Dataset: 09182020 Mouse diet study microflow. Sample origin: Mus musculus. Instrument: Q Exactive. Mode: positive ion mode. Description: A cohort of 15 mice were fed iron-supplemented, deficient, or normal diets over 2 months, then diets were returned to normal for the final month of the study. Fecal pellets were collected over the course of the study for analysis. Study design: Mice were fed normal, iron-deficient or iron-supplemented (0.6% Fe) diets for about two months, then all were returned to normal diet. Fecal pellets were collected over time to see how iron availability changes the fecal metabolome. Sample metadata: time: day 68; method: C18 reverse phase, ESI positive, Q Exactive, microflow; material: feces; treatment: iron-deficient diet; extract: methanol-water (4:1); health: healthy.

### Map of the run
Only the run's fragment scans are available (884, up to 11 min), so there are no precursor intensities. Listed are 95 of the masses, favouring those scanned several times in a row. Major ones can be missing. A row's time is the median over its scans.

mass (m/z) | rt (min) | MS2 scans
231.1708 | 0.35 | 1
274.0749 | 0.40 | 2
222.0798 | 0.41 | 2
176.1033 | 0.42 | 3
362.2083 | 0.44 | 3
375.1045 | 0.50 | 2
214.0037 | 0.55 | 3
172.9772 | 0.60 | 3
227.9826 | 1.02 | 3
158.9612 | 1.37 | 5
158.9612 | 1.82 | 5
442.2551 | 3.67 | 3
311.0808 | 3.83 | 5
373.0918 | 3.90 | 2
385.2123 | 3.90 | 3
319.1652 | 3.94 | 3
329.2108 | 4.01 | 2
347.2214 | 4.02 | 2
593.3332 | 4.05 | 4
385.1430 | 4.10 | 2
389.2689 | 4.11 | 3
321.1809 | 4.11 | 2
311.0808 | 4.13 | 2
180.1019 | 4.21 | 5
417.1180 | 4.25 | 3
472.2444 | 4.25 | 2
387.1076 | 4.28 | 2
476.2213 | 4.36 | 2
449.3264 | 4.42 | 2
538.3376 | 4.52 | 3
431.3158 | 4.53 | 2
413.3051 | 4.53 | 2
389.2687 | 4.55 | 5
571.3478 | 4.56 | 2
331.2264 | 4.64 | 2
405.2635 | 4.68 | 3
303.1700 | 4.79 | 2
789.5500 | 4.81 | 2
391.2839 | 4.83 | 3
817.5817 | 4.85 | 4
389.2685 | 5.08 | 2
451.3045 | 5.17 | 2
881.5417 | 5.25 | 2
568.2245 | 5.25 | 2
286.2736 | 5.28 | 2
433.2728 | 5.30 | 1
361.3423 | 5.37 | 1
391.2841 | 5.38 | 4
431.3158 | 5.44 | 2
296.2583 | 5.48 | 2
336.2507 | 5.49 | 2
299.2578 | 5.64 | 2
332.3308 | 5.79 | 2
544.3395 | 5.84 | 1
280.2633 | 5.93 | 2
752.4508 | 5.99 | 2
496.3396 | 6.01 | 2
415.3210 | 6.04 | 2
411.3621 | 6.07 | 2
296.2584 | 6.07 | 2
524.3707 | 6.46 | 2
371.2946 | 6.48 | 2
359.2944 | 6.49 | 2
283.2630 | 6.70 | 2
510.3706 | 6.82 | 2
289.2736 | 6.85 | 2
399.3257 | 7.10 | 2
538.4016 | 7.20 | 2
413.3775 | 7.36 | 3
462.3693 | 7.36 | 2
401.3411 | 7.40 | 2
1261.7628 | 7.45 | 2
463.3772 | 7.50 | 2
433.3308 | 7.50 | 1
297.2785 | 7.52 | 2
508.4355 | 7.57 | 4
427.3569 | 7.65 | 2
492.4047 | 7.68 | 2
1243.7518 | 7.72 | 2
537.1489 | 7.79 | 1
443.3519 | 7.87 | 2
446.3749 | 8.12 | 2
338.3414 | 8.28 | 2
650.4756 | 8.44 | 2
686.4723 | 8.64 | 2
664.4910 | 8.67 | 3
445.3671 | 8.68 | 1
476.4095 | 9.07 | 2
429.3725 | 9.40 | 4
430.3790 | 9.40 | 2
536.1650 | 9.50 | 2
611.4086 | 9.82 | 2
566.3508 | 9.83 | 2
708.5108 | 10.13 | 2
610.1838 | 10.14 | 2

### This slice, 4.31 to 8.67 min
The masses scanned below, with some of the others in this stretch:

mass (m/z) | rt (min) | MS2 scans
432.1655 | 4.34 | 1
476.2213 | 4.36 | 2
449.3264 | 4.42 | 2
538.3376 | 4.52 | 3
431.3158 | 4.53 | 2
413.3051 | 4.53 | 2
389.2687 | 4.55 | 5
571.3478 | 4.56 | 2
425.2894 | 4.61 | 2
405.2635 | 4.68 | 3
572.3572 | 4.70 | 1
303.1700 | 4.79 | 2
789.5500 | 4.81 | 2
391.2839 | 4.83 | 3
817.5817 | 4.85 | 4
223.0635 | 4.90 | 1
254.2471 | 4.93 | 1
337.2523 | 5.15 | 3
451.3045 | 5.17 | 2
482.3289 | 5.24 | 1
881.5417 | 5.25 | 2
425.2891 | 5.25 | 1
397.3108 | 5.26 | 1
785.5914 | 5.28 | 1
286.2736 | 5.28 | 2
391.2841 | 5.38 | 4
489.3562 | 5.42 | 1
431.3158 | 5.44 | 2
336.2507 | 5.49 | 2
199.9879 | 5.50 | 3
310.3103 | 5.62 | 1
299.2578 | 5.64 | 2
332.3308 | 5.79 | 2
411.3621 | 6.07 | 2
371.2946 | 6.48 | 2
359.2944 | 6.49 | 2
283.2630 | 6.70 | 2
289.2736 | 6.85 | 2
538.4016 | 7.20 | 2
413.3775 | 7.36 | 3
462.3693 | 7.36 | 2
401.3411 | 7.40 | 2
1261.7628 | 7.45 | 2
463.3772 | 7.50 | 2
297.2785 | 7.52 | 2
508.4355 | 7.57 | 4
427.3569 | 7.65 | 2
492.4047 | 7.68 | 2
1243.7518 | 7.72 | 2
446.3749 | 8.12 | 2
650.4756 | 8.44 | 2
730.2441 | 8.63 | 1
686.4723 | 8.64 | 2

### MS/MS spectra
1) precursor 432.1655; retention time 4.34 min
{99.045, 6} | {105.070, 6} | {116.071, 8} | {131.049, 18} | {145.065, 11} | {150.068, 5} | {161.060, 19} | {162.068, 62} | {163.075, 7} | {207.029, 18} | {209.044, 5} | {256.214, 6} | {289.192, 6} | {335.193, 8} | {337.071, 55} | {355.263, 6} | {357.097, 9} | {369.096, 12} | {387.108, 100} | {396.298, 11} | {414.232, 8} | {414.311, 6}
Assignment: Precursor loses C2H7N to 387.108. Tentative formulas, best first: C22H26NO8+, score 0.74. If C22H26NO8+: fragments: 387.108 C20H19O8+, 357.097 C19H17O7+, 337.071 C19H13O6+, 209.044 C10H9O5+, 207.029 C10H7O5+, 163.075 C10H11O2+, 161.060 C10H9O2+, 145.065 C10H9O+, 131.049 C9H7O+, 105.070 C8H9+, 99.045 C5H7O2+.

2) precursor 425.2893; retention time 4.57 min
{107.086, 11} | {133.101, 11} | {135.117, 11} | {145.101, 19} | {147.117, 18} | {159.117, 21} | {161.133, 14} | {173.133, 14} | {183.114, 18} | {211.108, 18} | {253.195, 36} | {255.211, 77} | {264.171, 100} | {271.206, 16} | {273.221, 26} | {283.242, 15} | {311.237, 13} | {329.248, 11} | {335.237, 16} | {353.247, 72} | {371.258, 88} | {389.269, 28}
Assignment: Likely formula C24H40O6 ([M+H]+, ion C24H41O6+). Confidence 0.90. Likely class: Steroids and steroid derivatives.
Fragment ions:
  m/z 107.086 C8H11+
  m/z 133.101 C10H13+
  m/z 135.117 C10H15+
  m/z 145.101 C11H13+
  m/z 147.117 C11H15+
  m/z 159.117 C12H15+
  m/z 161.133 C12H17+
  m/z 173.133 C13H17+
  m/z 273.221 C19H29O+
  m/z 283.242 C21H31+
  m/z 311.237 C22H31O+
  m/z 329.248 C22H33O2+
  m/z 335.237 C24H31O+
  m/z 353.247 C24H33O2+
  m/z 371.258 C24H35O3+ (loss of 3 H2O)
  m/z 389.269 C24H37O4+ (loss of 2 H2O)

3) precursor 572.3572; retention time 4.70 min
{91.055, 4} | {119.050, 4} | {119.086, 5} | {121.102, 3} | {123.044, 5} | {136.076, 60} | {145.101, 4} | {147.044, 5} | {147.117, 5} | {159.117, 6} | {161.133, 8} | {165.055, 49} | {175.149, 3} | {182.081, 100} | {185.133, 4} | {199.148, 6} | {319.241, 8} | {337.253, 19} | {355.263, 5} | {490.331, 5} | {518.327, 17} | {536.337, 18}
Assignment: [M+H]+ of C33H49NO7; best candidate, uncertain: Tyr-CA, CC(CCC(=O)NC(Cc1ccc(O)cc1)C(=O)O)C1CCC2C3C(O)CC4CC(O)CCC4(C)C3CC(O)C12C. Confidence 0.55. Likely class: Steroids and steroid derivatives.
Fragment ions:
  m/z 119.050 C8H7O+
  m/z 119.086 C9H11+
  m/z 123.044 C7H7O2+
  m/z 136.076 C8H10NO+
  m/z 147.044 C9H7O2+
  m/z 147.117 C11H15+
  m/z 159.117 C12H15+
  m/z 161.133 C12H17+
  m/z 165.055 C9H9O3+
  m/z 182.081 C9H12NO3+
  m/z 199.148 C15H19+
  m/z 319.241 C24H31+
  m/z 337.253 C24H33O+
  m/z 355.263 C24H35O2+
  m/z 490.331 C32H44NO3+
  m/z 518.327 C33H44NO4+ (loss of 3 H2O)
  m/z 536.337 C33H46NO5+ (loss of 2 H2O)
Possible structures for C33H49NO7 [M+H]+ (probability):
  55% Tyr-CA, CC(CCC(=O)NC(Cc1ccc(O)cc1)C(=O)O)C1CCC2C3C(O)CC4CC(O)CCC4(C)C3CC(O)C12C
  45% not listed

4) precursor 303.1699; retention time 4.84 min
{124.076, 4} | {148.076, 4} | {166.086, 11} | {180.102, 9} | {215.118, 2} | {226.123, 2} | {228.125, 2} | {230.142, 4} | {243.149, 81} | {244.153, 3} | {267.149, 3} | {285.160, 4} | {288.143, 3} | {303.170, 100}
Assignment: Tentatively CCC1=C(C)C(=O)NC1=Cc1[nH]c(C)c(CCC(=O)O)c1C or a related isomer (C17H22N2O3, [M+H]+). Confidence 0.52. Likely class: Tetrapyrroles and derivatives.
Fragment ions:
  m/z 124.076 C7H10NO+
  m/z 148.076 C9H10NO+
  m/z 166.086 C9H12NO2+
  m/z 180.102 C10H14NO2+
  m/z 243.149 C15H19N2O+ (loss of C2H4O2)
  m/z 285.160 C17H21N2O2+ (loss of H2O)
  m/z 303.170 C17H23N2O3+ (precursor)
Possible structures for C17H22N2O3 [M+H]+ (probability):
  29% CCC1=C(C)C(=O)NC1=Cc1[nH]c(C)c(CCC(=O)O)c1C
  5% CCC1=C(CC)C(=Cc2[nH]cc(CCC(=O)O)c2C)NC1=O
  4% CCC1=C(C)C(=O)NC1=Cc1cc(C)c(CCCC(=O)O)[nH]1
  62% not listed

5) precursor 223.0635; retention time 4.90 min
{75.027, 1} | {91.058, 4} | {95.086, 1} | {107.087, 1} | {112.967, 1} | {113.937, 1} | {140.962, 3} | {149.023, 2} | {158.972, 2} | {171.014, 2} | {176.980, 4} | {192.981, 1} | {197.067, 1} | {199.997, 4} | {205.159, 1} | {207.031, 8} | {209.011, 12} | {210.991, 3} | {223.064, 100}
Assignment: Reads as chromium adduct ion (CrC7H18NO2Na+). Confidence 0.59.

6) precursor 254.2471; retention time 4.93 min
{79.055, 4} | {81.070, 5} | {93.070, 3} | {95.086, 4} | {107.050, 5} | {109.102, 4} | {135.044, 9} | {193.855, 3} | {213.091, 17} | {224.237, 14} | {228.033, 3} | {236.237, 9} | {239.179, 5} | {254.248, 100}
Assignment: Tentative composition C16H32NO+. Confidence 0.62.
Fragment ions:
  m/z 79.055 C6H7+
  m/z 81.070 C6H9+
  m/z 93.070 C7H9+
  m/z 95.086 C7H11+
  m/z 109.102 C8H13+
  m/z 224.237 C15H30N+ (loss of CH2O)
  m/z 236.237 C16H30N+ (loss of H2O)
  m/z 254.248 C16H32NO+ (precursor)

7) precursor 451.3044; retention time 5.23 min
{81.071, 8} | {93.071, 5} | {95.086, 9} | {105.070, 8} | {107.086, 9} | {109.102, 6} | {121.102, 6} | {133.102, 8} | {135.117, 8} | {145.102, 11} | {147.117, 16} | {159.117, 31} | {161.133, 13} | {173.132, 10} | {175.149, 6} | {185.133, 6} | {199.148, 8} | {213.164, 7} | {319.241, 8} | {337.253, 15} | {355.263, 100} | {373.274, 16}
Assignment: Likely formula C26H42O6 ([M+H]+, ion C26H43O6+). Confidence 0.97. Likely class: Steroids and steroid derivatives.
Fragment ions:
  m/z 81.071 C6H9+
  m/z 93.071 C7H9+
  m/z 95.086 C7H11+
  m/z 105.070 C8H9+
  m/z 107.086 C8H11+
  m/z 109.102 C8H13+
  m/z 133.102 C10H13+
  m/z 135.117 C10H15+
  m/z 145.102 C11H13+
  m/z 147.117 C11H15+
  m/z 159.117 C12H15+
  m/z 161.133 C12H17+
  m/z 173.132 C13H17+
  m/z 175.149 C13H19+
  m/z 185.133 C14H17+
  m/z 199.148 C15H19+
  m/z 213.164 C16H21+
  m/z 337.253 C24H33O+
  m/z 355.263 C24H35O2+
  m/z 373.274 C24H37O3+ (loss of C2H6O3)

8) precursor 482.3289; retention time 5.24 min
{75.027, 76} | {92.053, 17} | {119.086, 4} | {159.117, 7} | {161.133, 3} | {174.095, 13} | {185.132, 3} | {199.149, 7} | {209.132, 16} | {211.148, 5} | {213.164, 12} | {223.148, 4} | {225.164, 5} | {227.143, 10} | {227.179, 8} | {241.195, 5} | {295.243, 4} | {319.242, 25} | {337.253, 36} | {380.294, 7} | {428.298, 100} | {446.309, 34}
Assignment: Likely formula C27H47NO4S ([M+H]+, ion C27H48NO4S+). Confidence 0.97. Likely class: Steroids and steroid derivatives.
Fragment ions:
  m/z 75.027 C3H7S+
  m/z 92.053 C3H10NS+
  m/z 159.117 C12H15+
  m/z 174.095 C8H16NOS+
  m/z 199.149 C15H19+
  m/z 209.132 C16H17+
  m/z 211.148 C16H19+
  m/z 213.164 C16H21+
  m/z 225.164 C17H21+
  m/z 227.143 C16H19O+
  m/z 227.179 C17H23+
  m/z 241.195 C18H25+
  m/z 319.242 C24H31+
  m/z 337.253 C24H33O+
  m/z 380.294 C26H38NO+
  m/z 428.298 C27H42NOS+ (loss of 3 H2O)
  m/z 446.309 C27H44NO2S+ (loss of 2 H2O)
Possible structures for C27H47NO4S [M+H]+ (probability):
  45% CSCCNC(=O)CCC(C)C1CCC2C3C(O)CC4CC(O)CCC4(C)C3CC(O)C12C
  14% CSCCNC(=O)CCC(C)C1CCC2C3C(O)C(O)C4CC(O)CCC4(C)C3CCC12C
  3% CSCCNC(=O)CCC(C)C1C(O)CC2C3C(O)CC4CC(O)CCC4(C)C3CCC21C (in silico)
  38% not listed

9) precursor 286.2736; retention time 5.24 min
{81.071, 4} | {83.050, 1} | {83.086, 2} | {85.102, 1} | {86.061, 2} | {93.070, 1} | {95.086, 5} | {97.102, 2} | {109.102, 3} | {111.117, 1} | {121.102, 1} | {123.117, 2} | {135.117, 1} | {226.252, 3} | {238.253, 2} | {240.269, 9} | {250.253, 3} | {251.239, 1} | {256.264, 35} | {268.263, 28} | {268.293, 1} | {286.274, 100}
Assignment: Composition C17H36NO2+; not identified further. Confidence 1.00.
Fragment ions:
  m/z 81.071 C6H9+
  m/z 83.086 C6H11+
  m/z 86.061 C4H8NO+
  m/z 95.086 C7H11+
  m/z 97.102 C7H13+
  m/z 109.102 C8H13+
  m/z 123.117 C9H15+
  m/z 226.252 C15H32N+ (loss of C2H4O2)
  m/z 238.253 C16H32N+ (loss of CH4O2)
  m/z 240.269 C16H34N+ (loss of CH2O2)
  m/z 250.253 C17H32N+ (loss of 2 H2O)
  m/z 256.264 C16H34NO+ (loss of CH2O)
  m/z 268.263 C17H34NO+ (loss of H2O)
  m/z 286.274 C17H36NO2+ (precursor)

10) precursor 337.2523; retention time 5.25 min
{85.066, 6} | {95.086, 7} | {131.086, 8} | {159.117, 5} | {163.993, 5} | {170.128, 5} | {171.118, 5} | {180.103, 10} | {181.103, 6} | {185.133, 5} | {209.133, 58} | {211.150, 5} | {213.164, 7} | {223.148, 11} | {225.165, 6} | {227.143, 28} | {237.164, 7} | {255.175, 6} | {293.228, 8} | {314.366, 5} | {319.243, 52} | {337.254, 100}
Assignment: Tentative composition C24H33O+. Confidence 0.84.
Fragment ions:
  m/z 85.066 C5H9O+
  m/z 95.086 C7H11+
  m/z 131.086 C10H11+
  m/z 159.117 C12H15+
  m/z 171.118 C13H15+
  m/z 185.133 C14H17+
  m/z 209.133 C16H17+
  m/z 213.164 C16H21+
  m/z 223.148 C17H19+
  m/z 227.143 C16H19O+
  m/z 237.164 C18H21+
  m/z 255.175 C18H23O+ (loss of C6H10)
  m/z 293.228 C22H29+ (loss of C2H4O)
  m/z 319.243 C24H31+ (loss of H2O)
  m/z 337.254 C24H33O+ (precursor)

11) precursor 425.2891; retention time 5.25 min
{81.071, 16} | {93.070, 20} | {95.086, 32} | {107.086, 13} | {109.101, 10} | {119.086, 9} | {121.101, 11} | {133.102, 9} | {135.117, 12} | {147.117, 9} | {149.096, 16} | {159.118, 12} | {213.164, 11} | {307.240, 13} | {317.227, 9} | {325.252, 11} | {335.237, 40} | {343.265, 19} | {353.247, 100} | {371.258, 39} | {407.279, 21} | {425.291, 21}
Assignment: Level 3: related to the [M+H]+ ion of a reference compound, CC(CCC(=O)O)C1CCC2C3C(=O)C(O)C4CC(O)CCC4(C)C3CCC12C, with +H2O (+18.0106 Da). 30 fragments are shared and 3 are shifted. That gives C24H41O6+. Probably water added: a hydrated form, or a less dehydrated ion of the same compound; the site is not known. The formula is firmer than the structure.
Fragment ions:
  m/z 81.071 C6H9+
  m/z 93.070 C7H9+
  m/z 95.086 C7H11+
  m/z 107.086 C8H11+
  m/z 109.101 C8H13+
  m/z 119.086 C9H11+
  m/z 133.102 C10H13+
  m/z 135.117 C10H15+
  m/z 147.117 C11H15+
  m/z 149.096 C10H13O+
  m/z 159.118 C12H15+
  m/z 335.237 C24H31O+
  m/z 343.265 C23H35O2+
  m/z 353.247 C24H33O2+
  m/z 371.258 C24H35O3+ (loss of 3 H2O)
  m/z 407.279 C24H39O5+ (loss of H2O)
  m/z 425.291 C24H41O6+ (precursor)

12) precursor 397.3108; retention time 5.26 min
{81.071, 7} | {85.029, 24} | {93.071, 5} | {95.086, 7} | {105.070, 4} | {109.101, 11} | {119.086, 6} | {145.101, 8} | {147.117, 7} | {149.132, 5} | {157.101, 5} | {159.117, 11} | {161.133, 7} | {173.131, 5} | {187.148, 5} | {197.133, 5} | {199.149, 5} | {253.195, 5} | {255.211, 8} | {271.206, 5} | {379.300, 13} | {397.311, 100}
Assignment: Composition C27H41O2+; not identified further. Confidence 1.00. Likely class: Steroids and steroid derivatives.
Fragment ions:
  m/z 81.071 C6H9+
  m/z 85.029 C4H5O2+
  m/z 93.071 C7H9+
  m/z 95.086 C7H11+
  m/z 105.070 C8H9+
  m/z 109.101 C8H13+
  m/z 119.086 C9H11+
  m/z 145.101 C11H13+
  m/z 147.117 C11H15+
  m/z 149.132 C11H17+
  m/z 157.101 C12H13+
  m/z 159.117 C12H15+
  m/z 161.133 C12H17+
  m/z 187.148 C14H19+
  m/z 197.133 C15H17+
  m/z 199.149 C15H19+
  m/z 253.195 C19H25+
  m/z 255.211 C19H27+
  m/z 271.206 C19H27O+
  m/z 379.300 C27H39O+ (loss of H2O)
  m/z 397.311 C27H41O2+ (precursor)

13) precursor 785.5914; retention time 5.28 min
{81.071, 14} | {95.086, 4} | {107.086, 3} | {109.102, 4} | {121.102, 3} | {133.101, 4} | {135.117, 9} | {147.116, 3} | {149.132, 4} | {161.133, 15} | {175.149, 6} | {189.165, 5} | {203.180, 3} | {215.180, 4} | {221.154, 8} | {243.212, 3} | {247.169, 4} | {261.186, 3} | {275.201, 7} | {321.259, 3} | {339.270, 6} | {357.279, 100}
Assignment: Composition C48H81O8+; not identified further. Confidence 1.00. Likely class: Steroids and steroid derivatives.
Fragment ions:
  m/z 81.071 C6H9+
  m/z 109.102 C8H13+
  m/z 135.117 C10H15+
  m/z 161.133 C12H17+
  m/z 175.149 C13H19+
  m/z 189.165 C14H21+
  m/z 215.180 C16H23+
  m/z 221.154 C14H21O2+
  m/z 247.169 C16H23O2+
  m/z 275.201 C18H27O2+
  m/z 339.270 C24H35O+
  m/z 357.279 C24H37O2+

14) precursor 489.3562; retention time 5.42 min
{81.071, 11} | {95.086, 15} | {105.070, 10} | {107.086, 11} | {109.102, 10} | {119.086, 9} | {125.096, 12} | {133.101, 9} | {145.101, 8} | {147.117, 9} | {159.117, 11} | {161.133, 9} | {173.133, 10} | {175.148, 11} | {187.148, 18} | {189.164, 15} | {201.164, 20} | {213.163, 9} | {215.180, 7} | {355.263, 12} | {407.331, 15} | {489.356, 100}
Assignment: [M+H]+ of C30H48O5; probably euscaphic acid, CC1CCC2(C(=O)O)CCC3(C)C(=CCC4C5(C)CC(O)C(O)C(C)(C)C5CCC43C)C2C1(C)O or a near isomer. Confidence 0.86. Likely class: Prenol lipids.
Fragment ions:
  m/z 81.071 C6H9+
  m/z 95.086 C7H11+
  m/z 105.070 C8H9+
  m/z 107.086 C8H11+
  m/z 109.102 C8H13+
  m/z 119.086 C9H11+
  m/z 125.096 C8H13O+
  m/z 133.101 C10H13+
  m/z 145.101 C11H13+
  m/z 147.117 C11H15+
  m/z 159.117 C12H15+
  m/z 161.133 C12H17+
  m/z 173.133 C13H17+
  m/z 175.148 C13H19+
  m/z 187.148 C14H19+
  m/z 189.164 C14H21+
  m/z 201.164 C15H21+
  m/z 213.163 C16H21+
  m/z 215.180 C16H23+
  m/z 355.263 C24H35O2+
  m/z 407.331 C29H43O+
  m/z 489.356 C30H49O5+ (precursor)
Possible structures for C30H48O5 [M+H]+ (probability):
  46% euscaphic acid, CC1CCC2(C(=O)O)CCC3(C)C(=CCC4C5(C)CC(O)C(O)C(C)(C)C5CCC43C)C2C1(C)O
  7% arjunic acid, CC1(C)CCC2(C(=O)O)CCC3(C)C(=CCC4C5(C)CC(O)C(O)C(C)(C)C5CCC43C)C2C1O
  4% CC(C(=O)O)C1(O)CCC2C3=CCC4C5(C)CC(O)C(O)C(C)(C)C5CCC4(C)C3(C)CCC21C
  4% CC1(C)CCC2(C(=O)O)CCC3(C)C(=CCC4C5(C)CC(O)C(O)C(C)(C)C5CCC43C)C2(O)C1
  39% not listed

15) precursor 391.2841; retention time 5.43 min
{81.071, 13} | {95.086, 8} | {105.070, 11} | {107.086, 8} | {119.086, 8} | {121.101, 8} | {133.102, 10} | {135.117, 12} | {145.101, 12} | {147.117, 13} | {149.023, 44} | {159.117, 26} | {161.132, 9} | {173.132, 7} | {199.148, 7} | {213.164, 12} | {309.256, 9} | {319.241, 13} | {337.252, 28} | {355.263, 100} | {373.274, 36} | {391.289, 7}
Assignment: [M+H]+ of C24H38O4; probably 12-Ketolithocholic acid, CC(CCC(=O)O)C1CCC2C3CCC4CC(O)CCC4(C)C3CC(=O)C12C or a near isomer. Confidence 0.75. Likely class: Steroids and steroid derivatives.
Fragment ions:
  m/z 81.071 C6H9+
  m/z 95.086 C7H11+
  m/z 105.070 C8H9+
  m/z 107.086 C8H11+
  m/z 119.086 C9H11+
  m/z 133.102 C10H13+
  m/z 135.117 C10H15+
  m/z 145.101 C11H13+
  m/z 147.117 C11H15+
  m/z 149.023 C8H5O3+
  m/z 159.117 C12H15+
  m/z 161.132 C12H17+
  m/z 173.132 C13H17+
  m/z 199.148 C15H19+
  m/z 213.164 C16H21+
  m/z 337.252 C24H33O+ (loss of 3 H2O)
  m/z 355.263 C24H35O2+ (loss of 2 H2O)
  m/z 373.274 C24H37O3+ (loss of H2O)
  m/z 391.289 C24H39O4+ (precursor)
Possible structures for C24H38O4 [M+H]+ (probability):
  28% 12-Ketolithocholic acid, CC(CCC(=O)O)C1CCC2C3CCC4CC(O)CCC4(C)C3CC(=O)C12C
  12% 3beta-Hydroxy-11-oxo-5beta-cholan-24-oic Acid, CC(CCC(=O)O)C1CCC2C3CCC4CC(O)CCC4(C)C3C(=O)CC12C
  6% 3alpha,7beta-Dihydroxy-5beta-chol-22-en-24-oic Acid, CC(C=CC(=O)O)C1CCC2C3C(O)CC4CC(O)CCC4(C)C3CCC12C
  5% 7beta-Hydroxy-12-oxo-5beta-cholan-24-oic Acid, CC(CCC(=O)O)C1CCC2C3C(O)CC4CCCCC4(C)C3CC(=O)C12C
  49% not listed

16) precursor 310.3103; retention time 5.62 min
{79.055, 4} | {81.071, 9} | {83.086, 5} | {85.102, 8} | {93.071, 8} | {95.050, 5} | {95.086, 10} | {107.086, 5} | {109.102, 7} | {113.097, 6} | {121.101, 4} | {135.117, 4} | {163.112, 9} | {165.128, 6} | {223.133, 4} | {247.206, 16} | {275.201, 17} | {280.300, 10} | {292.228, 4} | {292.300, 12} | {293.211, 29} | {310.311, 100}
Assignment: Tentative composition C20H40NO+. Confidence 0.53.
Fragment ions:
  m/z 79.055 C6H7+
  m/z 81.071 C6H9+
  m/z 83.086 C6H11+
  m/z 85.102 C6H13+
  m/z 93.071 C7H9+
  m/z 95.050 C6H7O+
  m/z 95.086 C7H11+
  m/z 107.086 C8H11+
  m/z 109.102 C8H13+
  m/z 113.097 C7H13O+
  m/z 135.117 C10H15+
  m/z 165.128 C11H17O+
  m/z 280.300 C19H38N+ (loss of CH2O)
  m/z 292.300 C20H38N+ (loss of H2O)
  m/z 310.311 C20H40NO+ (precursor)

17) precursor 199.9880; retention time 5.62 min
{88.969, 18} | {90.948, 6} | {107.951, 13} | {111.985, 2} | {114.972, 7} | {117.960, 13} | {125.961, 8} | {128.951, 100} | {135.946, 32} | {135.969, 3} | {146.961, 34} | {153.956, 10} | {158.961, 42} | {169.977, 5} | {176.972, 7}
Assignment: Reads as inorganic or metal-containing ion. Confidence 0.80.

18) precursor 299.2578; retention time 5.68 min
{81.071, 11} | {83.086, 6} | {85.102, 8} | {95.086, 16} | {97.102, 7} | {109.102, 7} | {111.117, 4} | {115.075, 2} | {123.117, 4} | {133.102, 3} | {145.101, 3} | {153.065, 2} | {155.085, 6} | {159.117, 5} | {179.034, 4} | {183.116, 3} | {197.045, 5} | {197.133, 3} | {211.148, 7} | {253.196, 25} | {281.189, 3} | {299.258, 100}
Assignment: Tentative composition C18H35O3+. Confidence 0.53.
Fragment ions:
  m/z 81.071 C6H9+
  m/z 83.086 C6H11+
  m/z 85.102 C6H13+
  m/z 95.086 C7H11+
  m/z 97.102 C7H13+
  m/z 109.102 C8H13+
  m/z 111.117 C8H15+
  m/z 115.075 C6H11O2+
  m/z 123.117 C9H15+
  m/z 133.102 C10H13+
  m/z 145.101 C11H13+
  m/z 159.117 C12H15+
  m/z 299.258 C18H35O3+ (precursor)
Possible structures for C18H34O3 [M+H]+ (probability):
  11% FA 18:1+1O, CCCCCCCCC1OC1CCCCCCCC(=O)O
  89% not listed

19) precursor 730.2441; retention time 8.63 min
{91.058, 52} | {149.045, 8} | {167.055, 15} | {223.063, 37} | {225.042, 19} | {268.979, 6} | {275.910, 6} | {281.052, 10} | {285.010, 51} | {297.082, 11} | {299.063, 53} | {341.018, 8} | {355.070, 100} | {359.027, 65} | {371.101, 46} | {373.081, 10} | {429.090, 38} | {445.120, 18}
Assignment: Reads as siloxane background ion. Confidence 0.95.

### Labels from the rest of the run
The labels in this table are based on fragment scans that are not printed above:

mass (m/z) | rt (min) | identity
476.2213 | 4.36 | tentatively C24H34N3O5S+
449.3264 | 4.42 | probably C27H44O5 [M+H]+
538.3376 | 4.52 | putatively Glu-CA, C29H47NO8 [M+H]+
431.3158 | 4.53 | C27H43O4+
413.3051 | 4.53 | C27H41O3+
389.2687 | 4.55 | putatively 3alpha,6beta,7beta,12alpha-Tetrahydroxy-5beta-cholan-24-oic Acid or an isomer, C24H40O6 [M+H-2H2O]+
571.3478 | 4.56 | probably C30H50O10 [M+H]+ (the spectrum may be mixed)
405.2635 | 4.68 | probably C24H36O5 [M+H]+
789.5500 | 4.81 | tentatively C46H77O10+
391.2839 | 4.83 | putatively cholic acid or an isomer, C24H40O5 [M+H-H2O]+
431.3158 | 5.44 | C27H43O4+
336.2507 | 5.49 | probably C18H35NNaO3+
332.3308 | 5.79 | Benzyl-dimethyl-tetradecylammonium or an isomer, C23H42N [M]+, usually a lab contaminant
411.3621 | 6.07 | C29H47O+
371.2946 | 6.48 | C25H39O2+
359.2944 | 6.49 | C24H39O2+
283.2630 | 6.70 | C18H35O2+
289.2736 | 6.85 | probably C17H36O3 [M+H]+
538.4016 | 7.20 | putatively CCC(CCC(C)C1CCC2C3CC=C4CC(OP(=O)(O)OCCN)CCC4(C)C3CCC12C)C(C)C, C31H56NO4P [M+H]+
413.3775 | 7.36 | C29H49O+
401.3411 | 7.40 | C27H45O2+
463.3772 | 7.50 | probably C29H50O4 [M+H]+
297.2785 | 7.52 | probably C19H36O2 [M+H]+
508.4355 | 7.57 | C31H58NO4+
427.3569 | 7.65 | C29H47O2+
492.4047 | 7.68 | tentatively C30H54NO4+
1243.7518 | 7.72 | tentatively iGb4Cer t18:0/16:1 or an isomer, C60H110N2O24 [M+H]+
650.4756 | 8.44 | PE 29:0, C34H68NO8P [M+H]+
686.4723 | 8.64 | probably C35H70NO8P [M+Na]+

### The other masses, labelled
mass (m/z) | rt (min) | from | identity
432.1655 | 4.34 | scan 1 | no label
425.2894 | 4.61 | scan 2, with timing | probably [M+H]+ of the molecule that gives 389.2687 (C24H40O6)
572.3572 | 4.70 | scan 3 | tentatively Tyr-CA, C33H49NO7 [M+H]+
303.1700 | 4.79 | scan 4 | tentatively CCC1=C(C)C(=O)NC1=Cc1[nH]c(C)c(CCC(=O)O)c1C or an isomer, C17H22N2O3 [M+H]+
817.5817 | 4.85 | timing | probably [2M+H]+ of the molecule that gives 391.2839 (putatively cholic acid or an isomer)
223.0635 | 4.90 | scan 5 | probably a chromium adduct ion
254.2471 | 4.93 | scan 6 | tentatively C16H32NO+
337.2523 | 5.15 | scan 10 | tentatively C24H33O+
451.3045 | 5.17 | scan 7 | probably C26H42O6 [M+H]+
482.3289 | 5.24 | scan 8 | probably C27H47NO4S [M+H]+
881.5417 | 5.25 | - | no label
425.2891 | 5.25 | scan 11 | C24H41O6+
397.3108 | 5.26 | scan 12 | C27H41O2+
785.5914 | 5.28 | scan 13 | C48H81O8+
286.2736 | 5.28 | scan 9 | C17H36NO2+
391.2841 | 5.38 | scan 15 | likely 12-Ketolithocholic acid or an isomer, C24H38O4 [M+H]+
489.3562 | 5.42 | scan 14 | likely euscaphic acid or an isomer, C30H48O5 [M+H]+
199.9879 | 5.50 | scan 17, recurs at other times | probably an inorganic or metal-containing ion (perhaps background, or a peak's tail)
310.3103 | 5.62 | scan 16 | tentatively C20H40NO+
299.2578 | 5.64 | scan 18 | tentatively C18H35O3+
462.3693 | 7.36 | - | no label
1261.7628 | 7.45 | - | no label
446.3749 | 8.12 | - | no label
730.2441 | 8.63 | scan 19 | probably a siloxane background ion

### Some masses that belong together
- At 4.55 min, 2 masses probably come from one molecule, putatively 3alpha,6beta,7beta,12alpha-Tetrahydroxy-5beta-cholan-24-oic Acid or an isomer (C24H40O6): 389.2687 [M+H-2H2O]+ and 425.2894 [M+H]+.
- At 4.83 min, 2 masses probably come from one molecule, putatively cholic acid or an isomer (C24H40O5): 391.2839 [M+H-H2O]+ and 817.5817 [2M+H]+.